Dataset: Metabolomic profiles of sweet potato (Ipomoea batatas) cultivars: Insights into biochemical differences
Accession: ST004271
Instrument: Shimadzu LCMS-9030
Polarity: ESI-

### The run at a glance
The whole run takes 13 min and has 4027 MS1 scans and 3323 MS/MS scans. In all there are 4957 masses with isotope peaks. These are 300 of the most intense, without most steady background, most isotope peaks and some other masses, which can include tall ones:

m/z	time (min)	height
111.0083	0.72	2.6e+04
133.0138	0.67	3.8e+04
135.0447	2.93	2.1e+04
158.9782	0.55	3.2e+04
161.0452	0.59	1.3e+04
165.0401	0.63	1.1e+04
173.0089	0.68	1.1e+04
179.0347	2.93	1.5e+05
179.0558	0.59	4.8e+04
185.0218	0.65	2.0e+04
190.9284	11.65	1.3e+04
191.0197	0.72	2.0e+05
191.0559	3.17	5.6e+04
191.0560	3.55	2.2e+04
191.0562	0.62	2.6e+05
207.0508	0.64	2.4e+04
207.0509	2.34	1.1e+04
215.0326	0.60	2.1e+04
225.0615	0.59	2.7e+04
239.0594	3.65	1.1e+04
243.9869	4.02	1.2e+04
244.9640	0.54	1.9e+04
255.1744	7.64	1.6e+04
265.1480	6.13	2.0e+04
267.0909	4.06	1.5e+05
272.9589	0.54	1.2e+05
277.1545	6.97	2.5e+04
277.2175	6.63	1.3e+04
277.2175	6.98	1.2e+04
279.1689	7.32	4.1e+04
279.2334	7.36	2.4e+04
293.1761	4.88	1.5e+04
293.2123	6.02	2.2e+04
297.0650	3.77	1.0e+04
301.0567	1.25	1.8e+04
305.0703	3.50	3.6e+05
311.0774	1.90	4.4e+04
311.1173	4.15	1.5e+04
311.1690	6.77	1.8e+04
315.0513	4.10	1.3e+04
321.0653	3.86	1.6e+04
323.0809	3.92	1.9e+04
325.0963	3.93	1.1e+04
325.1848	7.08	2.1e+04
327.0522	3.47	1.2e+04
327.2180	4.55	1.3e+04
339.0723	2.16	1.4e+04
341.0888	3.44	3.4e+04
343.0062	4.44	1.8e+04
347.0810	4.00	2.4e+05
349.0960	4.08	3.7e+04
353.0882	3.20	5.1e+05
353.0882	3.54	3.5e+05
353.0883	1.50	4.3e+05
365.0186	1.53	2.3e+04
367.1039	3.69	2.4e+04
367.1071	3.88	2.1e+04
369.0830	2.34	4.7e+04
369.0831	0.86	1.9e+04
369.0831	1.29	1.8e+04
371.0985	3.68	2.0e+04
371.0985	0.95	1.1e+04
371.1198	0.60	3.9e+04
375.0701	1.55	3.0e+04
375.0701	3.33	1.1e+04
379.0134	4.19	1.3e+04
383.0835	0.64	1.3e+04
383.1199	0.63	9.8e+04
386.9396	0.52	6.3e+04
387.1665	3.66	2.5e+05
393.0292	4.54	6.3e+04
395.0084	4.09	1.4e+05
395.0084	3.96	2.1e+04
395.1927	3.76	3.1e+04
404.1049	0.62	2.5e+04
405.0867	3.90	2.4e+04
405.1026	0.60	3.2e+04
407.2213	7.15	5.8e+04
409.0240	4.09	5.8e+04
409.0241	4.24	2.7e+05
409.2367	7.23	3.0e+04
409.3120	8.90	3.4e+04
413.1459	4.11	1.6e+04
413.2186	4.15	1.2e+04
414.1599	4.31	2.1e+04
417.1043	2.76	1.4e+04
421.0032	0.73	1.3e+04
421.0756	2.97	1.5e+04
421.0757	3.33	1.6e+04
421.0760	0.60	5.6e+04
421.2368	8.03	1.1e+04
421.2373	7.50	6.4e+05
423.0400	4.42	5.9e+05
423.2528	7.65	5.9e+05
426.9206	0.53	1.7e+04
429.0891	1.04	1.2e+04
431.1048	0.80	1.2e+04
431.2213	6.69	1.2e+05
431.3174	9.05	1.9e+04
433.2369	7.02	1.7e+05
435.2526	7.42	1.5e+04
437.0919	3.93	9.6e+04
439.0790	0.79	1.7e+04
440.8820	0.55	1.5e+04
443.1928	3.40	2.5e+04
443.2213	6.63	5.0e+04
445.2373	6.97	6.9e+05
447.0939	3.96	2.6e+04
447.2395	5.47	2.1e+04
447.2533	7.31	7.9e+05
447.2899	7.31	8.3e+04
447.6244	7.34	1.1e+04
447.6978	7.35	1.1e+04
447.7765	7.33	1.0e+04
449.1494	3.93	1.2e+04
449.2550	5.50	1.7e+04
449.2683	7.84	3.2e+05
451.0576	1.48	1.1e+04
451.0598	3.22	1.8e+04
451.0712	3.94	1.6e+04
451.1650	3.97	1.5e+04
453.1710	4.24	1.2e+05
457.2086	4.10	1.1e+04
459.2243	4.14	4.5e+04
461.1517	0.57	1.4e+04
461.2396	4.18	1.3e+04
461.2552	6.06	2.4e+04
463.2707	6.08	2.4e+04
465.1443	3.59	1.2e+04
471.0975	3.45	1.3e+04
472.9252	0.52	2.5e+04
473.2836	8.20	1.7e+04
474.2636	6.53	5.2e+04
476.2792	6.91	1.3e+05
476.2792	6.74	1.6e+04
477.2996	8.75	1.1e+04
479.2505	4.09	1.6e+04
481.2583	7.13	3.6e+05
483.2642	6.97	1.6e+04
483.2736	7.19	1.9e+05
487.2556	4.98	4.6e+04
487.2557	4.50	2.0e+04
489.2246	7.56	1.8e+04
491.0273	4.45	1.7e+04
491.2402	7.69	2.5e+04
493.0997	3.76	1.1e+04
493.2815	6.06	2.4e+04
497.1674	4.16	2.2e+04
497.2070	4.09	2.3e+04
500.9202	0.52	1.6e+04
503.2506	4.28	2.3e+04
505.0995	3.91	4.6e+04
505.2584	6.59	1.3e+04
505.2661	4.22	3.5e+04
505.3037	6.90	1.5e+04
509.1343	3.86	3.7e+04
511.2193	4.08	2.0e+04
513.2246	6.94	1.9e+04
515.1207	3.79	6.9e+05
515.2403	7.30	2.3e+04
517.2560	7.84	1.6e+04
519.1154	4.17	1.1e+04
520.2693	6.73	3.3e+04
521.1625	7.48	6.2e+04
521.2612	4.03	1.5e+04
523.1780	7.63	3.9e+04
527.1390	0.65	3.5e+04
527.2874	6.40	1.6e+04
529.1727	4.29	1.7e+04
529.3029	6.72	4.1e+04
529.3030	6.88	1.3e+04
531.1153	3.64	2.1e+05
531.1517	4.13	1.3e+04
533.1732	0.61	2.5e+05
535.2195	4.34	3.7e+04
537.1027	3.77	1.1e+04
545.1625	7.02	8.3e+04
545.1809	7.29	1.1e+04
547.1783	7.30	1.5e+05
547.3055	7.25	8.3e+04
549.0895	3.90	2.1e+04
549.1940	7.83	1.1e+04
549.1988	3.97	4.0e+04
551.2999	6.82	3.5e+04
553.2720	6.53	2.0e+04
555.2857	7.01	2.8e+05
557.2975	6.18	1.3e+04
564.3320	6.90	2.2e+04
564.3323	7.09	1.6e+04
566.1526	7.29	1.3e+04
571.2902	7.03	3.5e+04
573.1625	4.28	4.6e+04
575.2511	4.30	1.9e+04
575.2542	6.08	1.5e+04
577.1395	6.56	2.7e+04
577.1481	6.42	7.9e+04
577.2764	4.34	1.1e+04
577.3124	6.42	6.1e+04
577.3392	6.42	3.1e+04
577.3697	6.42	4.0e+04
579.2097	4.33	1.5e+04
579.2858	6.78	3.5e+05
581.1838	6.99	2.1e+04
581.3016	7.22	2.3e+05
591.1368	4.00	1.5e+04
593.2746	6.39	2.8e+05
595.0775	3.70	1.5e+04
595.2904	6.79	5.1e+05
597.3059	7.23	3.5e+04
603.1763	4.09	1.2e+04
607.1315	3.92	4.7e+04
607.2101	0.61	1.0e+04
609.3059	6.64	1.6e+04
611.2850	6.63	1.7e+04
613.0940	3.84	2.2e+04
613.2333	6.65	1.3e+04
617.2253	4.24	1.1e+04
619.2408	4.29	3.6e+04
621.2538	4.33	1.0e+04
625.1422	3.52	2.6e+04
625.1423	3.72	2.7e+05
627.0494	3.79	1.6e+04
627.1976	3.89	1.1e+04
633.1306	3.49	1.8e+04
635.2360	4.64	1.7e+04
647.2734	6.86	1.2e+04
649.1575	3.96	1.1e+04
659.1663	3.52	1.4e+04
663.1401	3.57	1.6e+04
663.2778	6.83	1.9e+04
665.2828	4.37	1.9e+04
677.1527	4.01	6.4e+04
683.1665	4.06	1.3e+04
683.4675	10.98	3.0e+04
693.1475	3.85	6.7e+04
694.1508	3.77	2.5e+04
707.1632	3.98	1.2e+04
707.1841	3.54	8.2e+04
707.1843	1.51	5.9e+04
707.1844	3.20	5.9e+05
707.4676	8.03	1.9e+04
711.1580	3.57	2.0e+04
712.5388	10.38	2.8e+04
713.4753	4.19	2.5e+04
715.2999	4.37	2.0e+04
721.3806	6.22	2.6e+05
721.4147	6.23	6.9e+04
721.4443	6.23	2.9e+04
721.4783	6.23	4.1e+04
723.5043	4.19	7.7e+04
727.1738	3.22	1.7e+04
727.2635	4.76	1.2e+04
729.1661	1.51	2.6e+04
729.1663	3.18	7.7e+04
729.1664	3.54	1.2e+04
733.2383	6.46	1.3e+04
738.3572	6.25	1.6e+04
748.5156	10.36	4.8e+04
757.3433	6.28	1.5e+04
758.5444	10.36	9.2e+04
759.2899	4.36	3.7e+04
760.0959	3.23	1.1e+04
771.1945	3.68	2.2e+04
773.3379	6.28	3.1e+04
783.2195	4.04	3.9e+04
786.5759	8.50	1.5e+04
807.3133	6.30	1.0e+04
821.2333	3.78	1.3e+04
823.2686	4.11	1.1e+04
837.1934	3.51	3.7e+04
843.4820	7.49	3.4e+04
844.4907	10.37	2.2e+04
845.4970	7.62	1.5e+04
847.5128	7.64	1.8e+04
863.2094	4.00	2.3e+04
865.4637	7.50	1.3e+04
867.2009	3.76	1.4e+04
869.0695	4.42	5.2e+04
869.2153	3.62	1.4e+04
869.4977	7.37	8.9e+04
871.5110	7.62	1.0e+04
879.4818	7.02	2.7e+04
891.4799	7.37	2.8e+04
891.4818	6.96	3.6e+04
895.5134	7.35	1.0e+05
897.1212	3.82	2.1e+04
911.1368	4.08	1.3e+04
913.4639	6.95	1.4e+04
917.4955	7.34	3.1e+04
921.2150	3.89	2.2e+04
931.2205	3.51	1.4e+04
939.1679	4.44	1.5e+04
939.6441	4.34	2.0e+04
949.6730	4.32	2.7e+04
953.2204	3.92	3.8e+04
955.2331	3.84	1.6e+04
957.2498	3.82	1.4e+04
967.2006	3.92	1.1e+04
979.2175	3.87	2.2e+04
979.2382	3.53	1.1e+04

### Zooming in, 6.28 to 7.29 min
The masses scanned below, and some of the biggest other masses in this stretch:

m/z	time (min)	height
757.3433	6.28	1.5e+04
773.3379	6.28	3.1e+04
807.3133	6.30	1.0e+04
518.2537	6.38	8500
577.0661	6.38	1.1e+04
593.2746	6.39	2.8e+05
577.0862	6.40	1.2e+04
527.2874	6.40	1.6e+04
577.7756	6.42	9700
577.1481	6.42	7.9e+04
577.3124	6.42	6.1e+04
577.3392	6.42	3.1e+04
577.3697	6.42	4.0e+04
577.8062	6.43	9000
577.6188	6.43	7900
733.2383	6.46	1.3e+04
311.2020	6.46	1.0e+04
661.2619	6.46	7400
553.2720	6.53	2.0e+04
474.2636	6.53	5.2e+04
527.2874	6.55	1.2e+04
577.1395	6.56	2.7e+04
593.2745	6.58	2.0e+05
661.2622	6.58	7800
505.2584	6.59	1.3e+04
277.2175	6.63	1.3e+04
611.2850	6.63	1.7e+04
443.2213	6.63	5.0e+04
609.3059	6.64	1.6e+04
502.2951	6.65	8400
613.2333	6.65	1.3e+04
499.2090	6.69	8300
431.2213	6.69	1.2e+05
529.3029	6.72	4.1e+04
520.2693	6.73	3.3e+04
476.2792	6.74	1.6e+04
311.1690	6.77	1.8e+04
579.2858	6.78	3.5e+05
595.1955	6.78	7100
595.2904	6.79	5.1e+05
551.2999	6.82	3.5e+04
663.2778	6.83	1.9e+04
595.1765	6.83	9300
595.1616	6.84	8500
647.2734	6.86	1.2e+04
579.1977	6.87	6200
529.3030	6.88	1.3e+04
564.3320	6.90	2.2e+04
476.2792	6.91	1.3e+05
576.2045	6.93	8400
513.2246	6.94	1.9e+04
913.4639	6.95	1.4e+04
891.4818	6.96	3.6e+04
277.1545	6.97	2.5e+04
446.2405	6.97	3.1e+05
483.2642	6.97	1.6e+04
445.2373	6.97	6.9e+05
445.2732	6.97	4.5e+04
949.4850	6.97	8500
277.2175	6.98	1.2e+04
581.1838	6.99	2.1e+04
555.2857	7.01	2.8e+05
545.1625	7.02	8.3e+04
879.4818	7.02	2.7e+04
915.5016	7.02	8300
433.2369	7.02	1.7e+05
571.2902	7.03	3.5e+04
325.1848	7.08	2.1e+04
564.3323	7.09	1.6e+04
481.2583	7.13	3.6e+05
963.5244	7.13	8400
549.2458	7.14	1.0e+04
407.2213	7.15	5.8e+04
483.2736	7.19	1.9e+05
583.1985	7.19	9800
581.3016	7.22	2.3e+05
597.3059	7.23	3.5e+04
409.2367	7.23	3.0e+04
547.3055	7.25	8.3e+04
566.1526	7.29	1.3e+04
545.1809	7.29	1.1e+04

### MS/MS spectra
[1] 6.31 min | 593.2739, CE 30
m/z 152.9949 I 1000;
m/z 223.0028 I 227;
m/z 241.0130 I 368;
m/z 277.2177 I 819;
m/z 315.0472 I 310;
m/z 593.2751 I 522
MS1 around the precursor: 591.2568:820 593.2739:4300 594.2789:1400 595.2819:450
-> Lipid: LPI 18:3 (C27H47O12P, [M-H]-).
Fragment ions: 152.9949 = C3H6O5P-; 277.2177 = C18H29O2-; 315.0472 = C9H16O10P-; 593.2751 = C27H46O12P- precursor

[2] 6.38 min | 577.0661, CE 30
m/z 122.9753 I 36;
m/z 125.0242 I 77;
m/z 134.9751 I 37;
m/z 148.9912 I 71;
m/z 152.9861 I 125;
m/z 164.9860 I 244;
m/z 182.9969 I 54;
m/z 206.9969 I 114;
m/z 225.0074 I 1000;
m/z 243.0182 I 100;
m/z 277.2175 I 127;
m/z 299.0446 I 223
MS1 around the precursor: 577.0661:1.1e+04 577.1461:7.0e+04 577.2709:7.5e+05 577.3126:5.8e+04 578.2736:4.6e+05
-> Ranked ion formulas (unconfirmed): C25H21O14S-, score 0.12. Fragments with one fitting formula: 125.0242 C6H5O3-. The spectrum may be mixed.

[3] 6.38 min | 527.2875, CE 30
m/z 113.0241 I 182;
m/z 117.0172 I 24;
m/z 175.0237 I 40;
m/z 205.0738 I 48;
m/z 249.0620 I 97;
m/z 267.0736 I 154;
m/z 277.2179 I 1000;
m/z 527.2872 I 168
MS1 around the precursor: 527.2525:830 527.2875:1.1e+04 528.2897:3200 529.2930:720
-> C27H43O10-; most likely C27H44O10 as [M-H]-. No structure assigned.
Fragment ions: 113.0241 = C5H5O3-; 175.0237 = C6H7O6-; 249.0620 = C9H13O8-; 277.2179 = C18H29O2-; 527.2872 = C27H43O10- precursor
Possible structures for C27H44O10 [M-H]- (probability): CCC=CCC=CCC=CCCCCCCCC(=O)OCC(O)COC1OC(C(=O)O)C(O)C(O)C1O (in silico), p=0.13; not listed, p=0.87

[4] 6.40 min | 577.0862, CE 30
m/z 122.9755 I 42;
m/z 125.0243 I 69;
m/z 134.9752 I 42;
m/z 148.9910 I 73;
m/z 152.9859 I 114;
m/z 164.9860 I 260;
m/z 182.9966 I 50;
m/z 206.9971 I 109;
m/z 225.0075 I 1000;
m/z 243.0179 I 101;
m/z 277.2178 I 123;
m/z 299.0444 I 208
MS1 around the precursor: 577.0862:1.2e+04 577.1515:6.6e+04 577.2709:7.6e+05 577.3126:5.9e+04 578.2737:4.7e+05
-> Ranked ion formulas (unconfirmed): C22H25O16S-, score 0.26. Fragments with one fitting formula: 125.0243 C6H5O3-. The spectrum may be mixed.

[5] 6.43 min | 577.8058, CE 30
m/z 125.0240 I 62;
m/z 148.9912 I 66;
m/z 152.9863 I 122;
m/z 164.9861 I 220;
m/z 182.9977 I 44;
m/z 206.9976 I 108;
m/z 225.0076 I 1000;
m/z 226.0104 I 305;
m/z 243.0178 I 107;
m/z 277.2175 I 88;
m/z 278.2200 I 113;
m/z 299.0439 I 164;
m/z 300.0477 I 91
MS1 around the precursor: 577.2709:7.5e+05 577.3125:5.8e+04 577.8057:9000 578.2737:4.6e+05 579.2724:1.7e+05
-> Reads as multiply charged ion. Another ion of the same compound would help confirm this. The spectrum may be mixed.

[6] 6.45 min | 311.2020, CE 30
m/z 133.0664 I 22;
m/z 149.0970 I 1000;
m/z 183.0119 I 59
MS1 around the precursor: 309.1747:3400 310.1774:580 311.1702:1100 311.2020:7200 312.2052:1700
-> C21H27O2-; most likely C21H28O2 as [M-H]-. No structure assigned.
Fragment ions: 149.0970 = C10H13O-
Possible structures for C21H28O2 [M-H]- (probability): 4-tert-butyl-2-[(5-tert-butyl-2-hydroxyphenyl)methyl]phenol, CC(C)(C)c1ccc(O)c(Cc2cc(C(C)(C)C)ccc2O)c1, p=0.07; Cc1ccc(C(C)C)c(O)c1Cc1c(C)ccc(C(C)C)c1O, p=0.07; 2-tert-butyl-6-[(3-tert-butyl-2-hydroxyphenyl)methyl]phenol, CC(C)(C)c1cccc(Cc2cccc(C(C)(C)C)c2O)c1O, p=0.05; 4-butan-2-yl-2-[(5-butan-2-yl-2-hydroxyphenyl)methyl]phenol, CCC(C)c1ccc(O)c(Cc2cc(C(C)CC)ccc2O)c1, p=0.04; Cc1cc(Cc2cc(C)c(C(C)C)cc2O)c(O)cc1C(C)C, p=0.03; not listed, p=0.74

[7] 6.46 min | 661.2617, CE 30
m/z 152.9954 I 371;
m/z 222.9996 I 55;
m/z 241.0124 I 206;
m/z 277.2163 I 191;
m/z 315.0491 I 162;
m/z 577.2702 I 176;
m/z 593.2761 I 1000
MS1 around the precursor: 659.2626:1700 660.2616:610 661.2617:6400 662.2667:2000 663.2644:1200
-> Best ion formula, uncertain: C28H47NaO14P-. Another ion of the same compound would help confirm this.

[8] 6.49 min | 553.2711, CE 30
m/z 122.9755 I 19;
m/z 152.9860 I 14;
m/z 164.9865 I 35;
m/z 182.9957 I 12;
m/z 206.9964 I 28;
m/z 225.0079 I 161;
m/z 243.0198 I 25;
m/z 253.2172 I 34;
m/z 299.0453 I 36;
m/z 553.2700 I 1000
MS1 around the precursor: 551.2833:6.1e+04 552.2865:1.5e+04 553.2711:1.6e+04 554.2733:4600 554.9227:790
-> The ion is C25H45O11S-. Likely class: Glycerolipids.
Fragment ions: 122.9755 = C2H3O4S-; 152.9860 = C3H5O5S-; 164.9865 = C4H5O5S-; 206.9964 = C6H7O6S-; 225.0079 = C6H9O7S-; 253.2172 = C16H29O2-; 299.0453 = C9H15O9S-; 553.2700 = C25H45O11S- precursor

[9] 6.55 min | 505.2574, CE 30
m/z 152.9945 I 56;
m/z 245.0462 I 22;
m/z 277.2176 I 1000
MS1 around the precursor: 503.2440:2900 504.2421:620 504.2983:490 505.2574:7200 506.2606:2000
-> Lipid LPG 18:3 (C24H43O9P, [M-H]-); chains and positions are not fixed.
Fragment ions: 277.2176 = C18H29O2-

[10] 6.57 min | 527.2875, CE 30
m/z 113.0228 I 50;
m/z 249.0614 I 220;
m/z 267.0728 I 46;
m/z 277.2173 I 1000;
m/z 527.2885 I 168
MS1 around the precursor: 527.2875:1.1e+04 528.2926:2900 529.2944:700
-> The ion is C27H43O10-.
Fragment ions: 249.0614 = C9H13O8-; 267.0728 = C9H15O9-; 277.2173 = C18H29O2-; 527.2885 = C27H43O10- precursor

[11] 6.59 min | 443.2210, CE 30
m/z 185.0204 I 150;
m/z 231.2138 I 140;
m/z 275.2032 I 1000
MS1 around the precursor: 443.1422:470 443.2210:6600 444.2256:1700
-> The ion is C22H36O7P-. A better scan would help confirm this.

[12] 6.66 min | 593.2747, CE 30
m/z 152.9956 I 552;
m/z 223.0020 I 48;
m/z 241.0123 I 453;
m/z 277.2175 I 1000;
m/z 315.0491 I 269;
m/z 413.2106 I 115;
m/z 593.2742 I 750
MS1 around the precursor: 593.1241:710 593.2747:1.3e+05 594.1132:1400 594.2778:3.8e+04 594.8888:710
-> Lipid: LPI 18:3 (C27H47O12P, [M-H]-).
Fragment ions: 152.9956 = C3H6O5P-; 223.0020 = C6H8O7P-; 241.0123 = C6H10O8P-; 277.2175 = C18H29O2-; 315.0491 = C9H16O10P-; 413.2106 = C21H34O6P-; 593.2742 = C27H46O12P- precursor

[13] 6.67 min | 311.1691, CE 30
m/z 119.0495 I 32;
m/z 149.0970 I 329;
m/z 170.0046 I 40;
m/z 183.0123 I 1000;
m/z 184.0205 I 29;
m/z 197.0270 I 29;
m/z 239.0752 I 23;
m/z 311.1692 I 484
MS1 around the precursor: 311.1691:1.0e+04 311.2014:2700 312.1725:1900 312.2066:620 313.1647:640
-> C17H27O3S-; most likely C17H28O3S as [M-H]-. No structure assigned. Likely class: Benzene and substituted derivatives.
Fragment ions: 149.0970 = C10H13O-; 183.0123 = C8H7O3S-; 311.1692 = C17H27O3S- precursor
Possible structures for C17H28O3S [M-H]- (probability): 4-undecan-6-ylbenzenesulfonic acid, CCCCCC(CCCCC)c1ccc(S(=O)(=O)O)cc1, p=0.07; 4-undecan-3-ylbenzenesulfonic acid, CCCCCCCCC(CC)c1ccc(S(=O)(=O)O)cc1, p=0.04; C11-LAS, CCCCCCC(CCCC)c1ccc(S(=O)(=O)O)cc1, p=0.03; not listed, p=0.86

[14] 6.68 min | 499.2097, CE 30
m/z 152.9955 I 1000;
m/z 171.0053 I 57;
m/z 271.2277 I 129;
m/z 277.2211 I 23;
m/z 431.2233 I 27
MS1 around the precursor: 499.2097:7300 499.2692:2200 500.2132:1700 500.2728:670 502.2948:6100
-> Probably LPA 18:3, C21H37O7P, as [M-H+HCOONa]-. Another ion of the same compound would help confirm this.
Fragment ions: 271.2277 = C16H31O3-

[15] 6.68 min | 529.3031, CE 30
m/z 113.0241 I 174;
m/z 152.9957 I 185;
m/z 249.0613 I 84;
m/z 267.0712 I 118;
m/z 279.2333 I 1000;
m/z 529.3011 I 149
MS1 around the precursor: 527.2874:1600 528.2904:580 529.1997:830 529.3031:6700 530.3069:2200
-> C27H45O10-; most likely C27H46O10 as [M-H]-. No structure assigned.
Fragment ions: 113.0241 = C5H5O3-; 249.0613 = C9H13O8-; 267.0712 = C9H15O9-; 279.2333 = C18H31O2-; 529.3011 = C27H45O10- precursor
Possible structures for C27H46O10 [M-H]- (probability): CCCCCC=CCC=CCCCCCCCC(=O)OCC(O)COC1OC(C(=O)O)C(O)C(O)C1O, p=0.16; not listed, p=0.84

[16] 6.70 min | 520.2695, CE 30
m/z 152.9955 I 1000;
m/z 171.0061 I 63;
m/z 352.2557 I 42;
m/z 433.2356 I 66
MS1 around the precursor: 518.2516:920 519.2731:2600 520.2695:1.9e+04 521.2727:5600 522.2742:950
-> The ion is C24H43NO9P-.
Fragment ions: 152.9955 = C3H6O5P-; 171.0061 = C3H8O6P-; 433.2356 = C21H38O7P-

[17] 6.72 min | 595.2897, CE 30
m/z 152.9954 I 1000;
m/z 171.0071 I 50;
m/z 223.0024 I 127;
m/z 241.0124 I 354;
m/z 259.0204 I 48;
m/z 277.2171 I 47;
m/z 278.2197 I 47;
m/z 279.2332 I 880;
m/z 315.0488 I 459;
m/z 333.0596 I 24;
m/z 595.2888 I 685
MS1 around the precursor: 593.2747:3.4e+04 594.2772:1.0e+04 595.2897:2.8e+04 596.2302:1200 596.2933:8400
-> Fragments are those of a lysophosphatidylinositol. Mass fits LPI 18:2, C27H49O12P, as [M-H]-. Double-bond position and branching are not determined.
Fragment ions: 152.9954 = C3H6O5P-; 171.0071 = C3H8O6P-; 241.0124 = C6H10O8P-; 277.2171 = C18H29O2-; 279.2332 = C18H31O2-; 315.0488 = C9H16O10P-; 595.2888 = C27H48O12P- precursor

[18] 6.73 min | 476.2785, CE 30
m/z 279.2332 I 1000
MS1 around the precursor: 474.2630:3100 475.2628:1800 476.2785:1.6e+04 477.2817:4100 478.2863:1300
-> C23H43NO7P-; most likely C23H44NO7P as [M-H]-. No structure assigned.
Fragment ions: 279.2332 = C18H31O2-

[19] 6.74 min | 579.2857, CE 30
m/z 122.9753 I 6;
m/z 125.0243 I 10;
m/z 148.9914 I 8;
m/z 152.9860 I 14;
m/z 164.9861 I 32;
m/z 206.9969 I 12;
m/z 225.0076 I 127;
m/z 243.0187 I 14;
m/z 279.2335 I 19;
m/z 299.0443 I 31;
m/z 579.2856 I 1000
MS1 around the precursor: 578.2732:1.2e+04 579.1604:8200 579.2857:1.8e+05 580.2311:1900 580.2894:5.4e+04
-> Probably SQMG 18:2, C27H48O11S, as [M-H]-.
Fragment ions: 122.9753 = C2H3O4S-; 125.0243 = C6H5O3-; 148.9914 = C4H5O4S-; 152.9860 = C3H5O5S-; 164.9861 = C4H5O5S-; 206.9969 = C6H7O6S-; 225.0076 = C6H9O7S-; 243.0187 = C6H11O8S-; 279.2335 = C18H31O2-; 299.0443 = C9H15O9S-; 579.2856 = C27H47O11S- precursor

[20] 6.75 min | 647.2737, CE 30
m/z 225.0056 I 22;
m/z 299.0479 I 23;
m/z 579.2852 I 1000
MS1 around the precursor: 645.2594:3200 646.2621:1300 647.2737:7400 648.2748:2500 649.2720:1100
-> Tentatively the lipid SQMG 18:2 (C27H48O11S, [M-H+HCOONa]-). Another ion of the same compound would help confirm this.
Fragment ions: 579.2852 = C27H47O11S-

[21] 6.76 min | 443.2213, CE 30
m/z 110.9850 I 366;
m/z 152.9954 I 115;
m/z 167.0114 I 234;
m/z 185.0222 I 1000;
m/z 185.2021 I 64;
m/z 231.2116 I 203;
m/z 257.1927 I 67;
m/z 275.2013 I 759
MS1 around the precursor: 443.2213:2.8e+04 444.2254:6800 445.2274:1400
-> The ion is C22H36O7P-. Likely class: Glycerophospholipids.
Fragment ions: 110.9850 = CH4O4P-; 152.9954 = C3H6O5P-; 167.0114 = C4H8O5P-; 185.0222 = C4H10O6P-; 231.2116 = C17H27-; 275.2013 = C18H27O2-

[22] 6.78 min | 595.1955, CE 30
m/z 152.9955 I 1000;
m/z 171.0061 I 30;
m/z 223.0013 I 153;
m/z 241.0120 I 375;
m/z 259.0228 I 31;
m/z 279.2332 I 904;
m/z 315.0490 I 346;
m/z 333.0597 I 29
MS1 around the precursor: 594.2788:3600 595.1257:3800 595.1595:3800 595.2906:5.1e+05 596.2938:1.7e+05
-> Ranked ion formulas (unconfirmed): C28H36O12P-, score 0.84. The first would be C28H37O12P as [M-H]-. Assuming C28H36O12P-: peaks explained: 315.0490 C9H16O10P-, 279.2332 C18H31O2-, 241.0120 C6H10O8P-, 223.0013 C6H8O7P-, 152.9955 C3H6O5P-. The spectrum may be mixed.

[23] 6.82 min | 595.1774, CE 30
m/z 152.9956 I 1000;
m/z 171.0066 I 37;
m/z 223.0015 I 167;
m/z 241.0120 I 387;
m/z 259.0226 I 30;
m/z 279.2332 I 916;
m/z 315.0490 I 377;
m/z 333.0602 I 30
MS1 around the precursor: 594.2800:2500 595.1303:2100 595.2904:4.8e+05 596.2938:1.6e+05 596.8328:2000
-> Ranked ion formulas (unconfirmed): C31H32O10P-, score 0.09. The spectrum may be mixed.

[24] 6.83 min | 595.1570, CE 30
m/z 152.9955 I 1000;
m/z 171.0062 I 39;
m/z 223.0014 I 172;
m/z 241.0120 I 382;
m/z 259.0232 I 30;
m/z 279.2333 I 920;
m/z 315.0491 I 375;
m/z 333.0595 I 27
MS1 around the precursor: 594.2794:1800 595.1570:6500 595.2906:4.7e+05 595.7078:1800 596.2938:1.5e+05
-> Ranked ion formulas (unconfirmed): C27H32O13P-, score 0.23. The spectrum may be mixed.

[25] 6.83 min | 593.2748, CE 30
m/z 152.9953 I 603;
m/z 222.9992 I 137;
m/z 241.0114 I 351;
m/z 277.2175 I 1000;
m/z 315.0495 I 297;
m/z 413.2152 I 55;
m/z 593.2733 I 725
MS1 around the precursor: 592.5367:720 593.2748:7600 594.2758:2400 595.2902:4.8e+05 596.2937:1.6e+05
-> Fragments are those of a lysophosphatidylinositol. Mass fits LPI 18:3, C27H47O12P, as [M-H]-.
Fragment ions: 152.9953 = C3H6O5P-; 241.0114 = C6H10O8P-; 277.2175 = C18H29O2-; 593.2733 = C27H46O12P- precursor

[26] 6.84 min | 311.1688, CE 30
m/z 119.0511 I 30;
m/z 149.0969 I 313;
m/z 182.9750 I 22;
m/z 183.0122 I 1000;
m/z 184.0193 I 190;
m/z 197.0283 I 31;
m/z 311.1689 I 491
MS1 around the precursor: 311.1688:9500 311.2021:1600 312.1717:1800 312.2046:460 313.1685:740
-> C17H27O3S-; most likely C17H28O3S as [M-H]-. No structure assigned.
Fragment ions: 149.0969 = C10H13O-; 183.0122 = C8H7O3S-; 184.0193 = C8H8O3S-•; 311.1689 = C17H27O3S- precursor
Possible structures for C17H28O3S [M-H]- (probability): 4-undecan-3-ylbenzenesulfonic acid, CCCCCCCCC(CC)c1ccc(S(=O)(=O)O)cc1, p=0.11; C11-LAS, CCCCCCC(CCCC)c1ccc(S(=O)(=O)O)cc1, p=0.04; 4-undecan-4-ylbenzenesulfonic acid, CCCCCCCC(CCC)c1ccc(S(=O)(=O)O)cc1 (in silico), p=0.03; not listed, p=0.82

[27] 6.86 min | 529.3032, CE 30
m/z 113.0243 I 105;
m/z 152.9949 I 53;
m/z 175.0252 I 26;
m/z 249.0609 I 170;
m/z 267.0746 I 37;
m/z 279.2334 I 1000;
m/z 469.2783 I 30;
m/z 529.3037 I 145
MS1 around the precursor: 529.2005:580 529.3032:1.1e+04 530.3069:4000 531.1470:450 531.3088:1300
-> C27H45O10-; most likely C27H46O10 as [M-H]-. No structure assigned.
Fragment ions: 113.0243 = C5H5O3-; 249.0609 = C9H13O8-; 279.2334 = C18H31O2-; 529.3037 = C27H45O10- precursor
Possible structures for C27H46O10 [M-H]- (probability): CCCCCC=CCC=CCCCCCCCC(=O)OCC(O)COC1OC(C(=O)O)C(O)C(O)C1O, p=0.16; not listed, p=0.84

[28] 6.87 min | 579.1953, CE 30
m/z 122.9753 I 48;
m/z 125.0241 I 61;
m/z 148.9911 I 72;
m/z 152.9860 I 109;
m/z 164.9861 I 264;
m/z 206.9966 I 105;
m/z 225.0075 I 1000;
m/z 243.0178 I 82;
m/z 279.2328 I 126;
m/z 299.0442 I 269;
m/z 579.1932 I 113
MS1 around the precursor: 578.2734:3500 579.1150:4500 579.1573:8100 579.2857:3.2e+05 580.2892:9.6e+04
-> Ranked ion formulas (unconfirmed): C23H36N2O13P-, score 0.09. The spectrum may be mixed.

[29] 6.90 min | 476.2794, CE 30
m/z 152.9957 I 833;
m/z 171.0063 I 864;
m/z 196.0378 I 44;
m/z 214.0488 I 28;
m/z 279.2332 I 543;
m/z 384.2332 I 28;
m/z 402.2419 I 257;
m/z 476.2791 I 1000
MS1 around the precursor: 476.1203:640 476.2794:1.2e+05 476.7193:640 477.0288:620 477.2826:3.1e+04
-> LPE 18:2, C23H44NO7P, [M-H]-; lysophosphatidylethanolamine by its class-specific fragments. The chain is known only by its carbons and double bonds.
Fragment ions: 152.9957 = C3H6O5P-; 171.0063 = C3H8O6P-; 196.0378 = C5H11NO5P-; 279.2332 = C18H31O2-; 402.2419 = C20H37NO5P-; 476.2791 = C23H43NO7P- precursor

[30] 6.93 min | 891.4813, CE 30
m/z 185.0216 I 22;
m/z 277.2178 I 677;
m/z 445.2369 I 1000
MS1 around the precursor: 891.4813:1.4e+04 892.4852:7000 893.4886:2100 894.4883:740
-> The ion is C44H77O14P2-. Likely class: Glycerophospholipids. Another ion of the same compound would help confirm this.
Fragment ions: 277.2178 = C18H29O2-

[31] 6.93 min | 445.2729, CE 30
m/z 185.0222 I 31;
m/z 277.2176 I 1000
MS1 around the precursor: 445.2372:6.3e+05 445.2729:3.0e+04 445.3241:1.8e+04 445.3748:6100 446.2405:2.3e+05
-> Ranked ion formulas (unconfirmed): C23H42O6P-, score 0.87. The first would be C23H43O6P as [M-H]-. The spectrum may be mixed.

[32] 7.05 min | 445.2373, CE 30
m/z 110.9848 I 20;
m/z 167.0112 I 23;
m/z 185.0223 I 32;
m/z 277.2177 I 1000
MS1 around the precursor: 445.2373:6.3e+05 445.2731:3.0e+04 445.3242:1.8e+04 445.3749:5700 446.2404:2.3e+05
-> C22H38O7P-; most likely C22H39O7P as [M-H]-. No structure assigned.
Fragment ions: 277.2177 = C18H29O2-
Possible structures for C22H39O7P [M-H]- (probability): CCC=CCC=CCC=CCCCCCCCC(=O)OCC(O)COP(=O)(O)OC (in silico), p=0.13; CCC=CCC=CCC=CCCCCCCCC(=O)OC(CO)COP(=O)(O)OC (in silico), p=0.04; not listed, p=0.83

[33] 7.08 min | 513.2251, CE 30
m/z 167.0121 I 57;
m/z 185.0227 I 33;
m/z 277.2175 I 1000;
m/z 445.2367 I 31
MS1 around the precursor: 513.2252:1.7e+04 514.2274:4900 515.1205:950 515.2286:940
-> Elutes with scan 32, and together they fit one molecule, C22H39O7P, as [M-H]- there and [M-H+HCOONa]- here. The ion is then C23H39NaO9P-.
Fragment ions: 277.2175 = C18H29O2-

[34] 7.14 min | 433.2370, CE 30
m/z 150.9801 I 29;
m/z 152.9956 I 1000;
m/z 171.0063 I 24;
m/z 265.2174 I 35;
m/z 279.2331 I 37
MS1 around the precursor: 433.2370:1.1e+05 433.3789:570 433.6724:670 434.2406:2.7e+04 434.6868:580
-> The ion is C21H38O7P-.
Fragment ions: 152.9956 = C3H6O5P-

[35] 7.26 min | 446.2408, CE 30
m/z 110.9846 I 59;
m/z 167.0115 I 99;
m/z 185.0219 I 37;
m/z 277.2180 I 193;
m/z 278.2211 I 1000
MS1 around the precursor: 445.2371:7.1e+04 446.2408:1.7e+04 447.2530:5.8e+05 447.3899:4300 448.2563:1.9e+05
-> The ion is C22H38O7P-. The selected precursor is its M+1 isotope peak.

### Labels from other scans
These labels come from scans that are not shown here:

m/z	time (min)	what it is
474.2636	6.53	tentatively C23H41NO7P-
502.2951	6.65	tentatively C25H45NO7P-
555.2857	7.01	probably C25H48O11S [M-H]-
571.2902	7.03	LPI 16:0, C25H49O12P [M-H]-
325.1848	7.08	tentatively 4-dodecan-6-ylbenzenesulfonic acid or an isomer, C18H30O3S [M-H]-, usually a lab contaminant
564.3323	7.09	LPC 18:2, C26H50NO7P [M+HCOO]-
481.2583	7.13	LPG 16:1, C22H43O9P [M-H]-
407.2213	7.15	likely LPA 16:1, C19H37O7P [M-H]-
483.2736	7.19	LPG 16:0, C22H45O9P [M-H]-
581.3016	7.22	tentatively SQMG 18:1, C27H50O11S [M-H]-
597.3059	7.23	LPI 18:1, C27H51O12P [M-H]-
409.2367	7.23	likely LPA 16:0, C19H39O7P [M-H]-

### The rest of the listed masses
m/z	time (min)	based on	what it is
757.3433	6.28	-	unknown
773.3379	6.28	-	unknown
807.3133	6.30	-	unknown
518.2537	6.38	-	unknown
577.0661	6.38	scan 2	unknown
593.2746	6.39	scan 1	LPI 18:3, C27H47O12P [M-H]-
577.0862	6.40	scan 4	unknown
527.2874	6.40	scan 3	probably C27H44O10 [M-H]-
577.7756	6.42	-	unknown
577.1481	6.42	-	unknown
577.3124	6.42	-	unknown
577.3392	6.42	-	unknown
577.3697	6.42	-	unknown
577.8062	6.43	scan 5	probably a multiply charged ion
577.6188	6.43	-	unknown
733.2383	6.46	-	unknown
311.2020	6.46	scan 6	probably C21H28O2 [M-H]-
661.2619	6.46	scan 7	tentatively C28H47NaO14P-
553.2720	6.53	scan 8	C25H45O11S-
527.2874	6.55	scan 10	C27H43O10-
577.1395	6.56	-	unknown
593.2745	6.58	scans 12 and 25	LPI 18:3, C27H47O12P [M-H]-
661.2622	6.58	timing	probably [M-H+HCOONa]- of the molecule that gives 593.2745 (LPI 18:3)
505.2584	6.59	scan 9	LPG 18:3, C24H43O9P [M-H]-
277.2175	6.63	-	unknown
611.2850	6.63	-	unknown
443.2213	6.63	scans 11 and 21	probably C22H36O7P-
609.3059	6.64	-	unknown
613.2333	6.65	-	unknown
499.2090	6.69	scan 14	likely LPA 18:3, C21H37O7P [M-H+HCOONa]-
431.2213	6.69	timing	probably [M-H]- of the molecule that gives 499.2090 (likely LPA 18:3)
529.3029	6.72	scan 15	probably C27H46O10 [M-H]-
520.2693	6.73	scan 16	C24H43NO9P-
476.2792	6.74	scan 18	probably C23H44NO7P [M-H]-
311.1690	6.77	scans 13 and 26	probably C17H28O3S [M-H]-
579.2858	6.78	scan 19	likely SQMG 18:2, C27H48O11S [M-H]-
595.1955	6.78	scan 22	unknown
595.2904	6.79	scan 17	LPI 18:2, C27H49O12P [M-H]-
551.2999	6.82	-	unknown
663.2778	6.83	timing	probably [M-H+HCOONa]- of the molecule that gives 595.2904 (LPI 18:2)
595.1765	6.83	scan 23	unknown
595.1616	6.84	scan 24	unknown
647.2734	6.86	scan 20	tentatively SQMG 18:2, C27H48O11S [M-H+HCOONa]-
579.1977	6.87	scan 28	unknown
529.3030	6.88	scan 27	probably C27H46O10 [M-H]-
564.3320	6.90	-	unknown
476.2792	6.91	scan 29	LPE 18:2, C23H44NO7P [M-H]-
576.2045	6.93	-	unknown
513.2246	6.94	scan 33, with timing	probably [M-H+HCOONa]- of the molecule that gives 445.2373 (C22H39O7P)
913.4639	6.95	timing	probably [2M+Na-2H]- of the molecule that gives 445.2373 (C22H39O7P)
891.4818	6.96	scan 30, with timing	probably [2M-H]- of the molecule that gives 445.2373 (C22H39O7P)
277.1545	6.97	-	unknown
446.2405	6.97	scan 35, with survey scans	probably an isotope peak of 445.2373
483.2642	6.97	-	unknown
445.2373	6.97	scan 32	probably C22H39O7P [M-H]-
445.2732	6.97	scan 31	unknown
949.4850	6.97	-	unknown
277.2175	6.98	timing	probably an in-source fragment of the molecule that gives 445.2373 (C22H39O7P)
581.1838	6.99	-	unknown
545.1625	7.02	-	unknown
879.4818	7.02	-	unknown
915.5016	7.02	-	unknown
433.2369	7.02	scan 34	C21H38O7P-
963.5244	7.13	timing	probably [2M-H]- of the molecule that gives 481.2583 (LPG 16:1)
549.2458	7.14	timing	probably [M-H+HCOONa]- of the molecule that gives 481.2583 (LPG 16:1)
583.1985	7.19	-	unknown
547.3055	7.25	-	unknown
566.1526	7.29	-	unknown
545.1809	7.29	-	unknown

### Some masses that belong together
- At 6.58 min, 2 masses probably come from one molecule, LPI 18:3 (C27H47O12P): 593.2745 [M-H]- and 661.2622 [M-H+HCOONa]-.
- At 6.69 min, 2 masses probably come from one molecule, likely LPA 18:3 (C21H37O7P): 499.2090 [M-H+HCOONa]- and 431.2213 [M-H]-.
- At 6.79 min, 2 masses probably come from one molecule, LPI 18:2 (C27H49O12P): 595.2904 [M-H]- and 663.2778 [M-H+HCOONa]-.
- At 6.97 min, 5 masses probably come from one molecule, C22H39O7P: 445.2373 [M-H]-, 513.2246 [M-H+HCOONa]-, 891.4818 [2M-H]-, 913.4639 [2M+Na-2H]- and 277.2175 fragment.
- At 7.13 min, 3 masses probably come from one molecule, LPG 16:1 (C22H43O9P): 481.2583 [M-H]-, 549.2458 [M-H+HCOONa]- and 963.5244 [2M-H]-.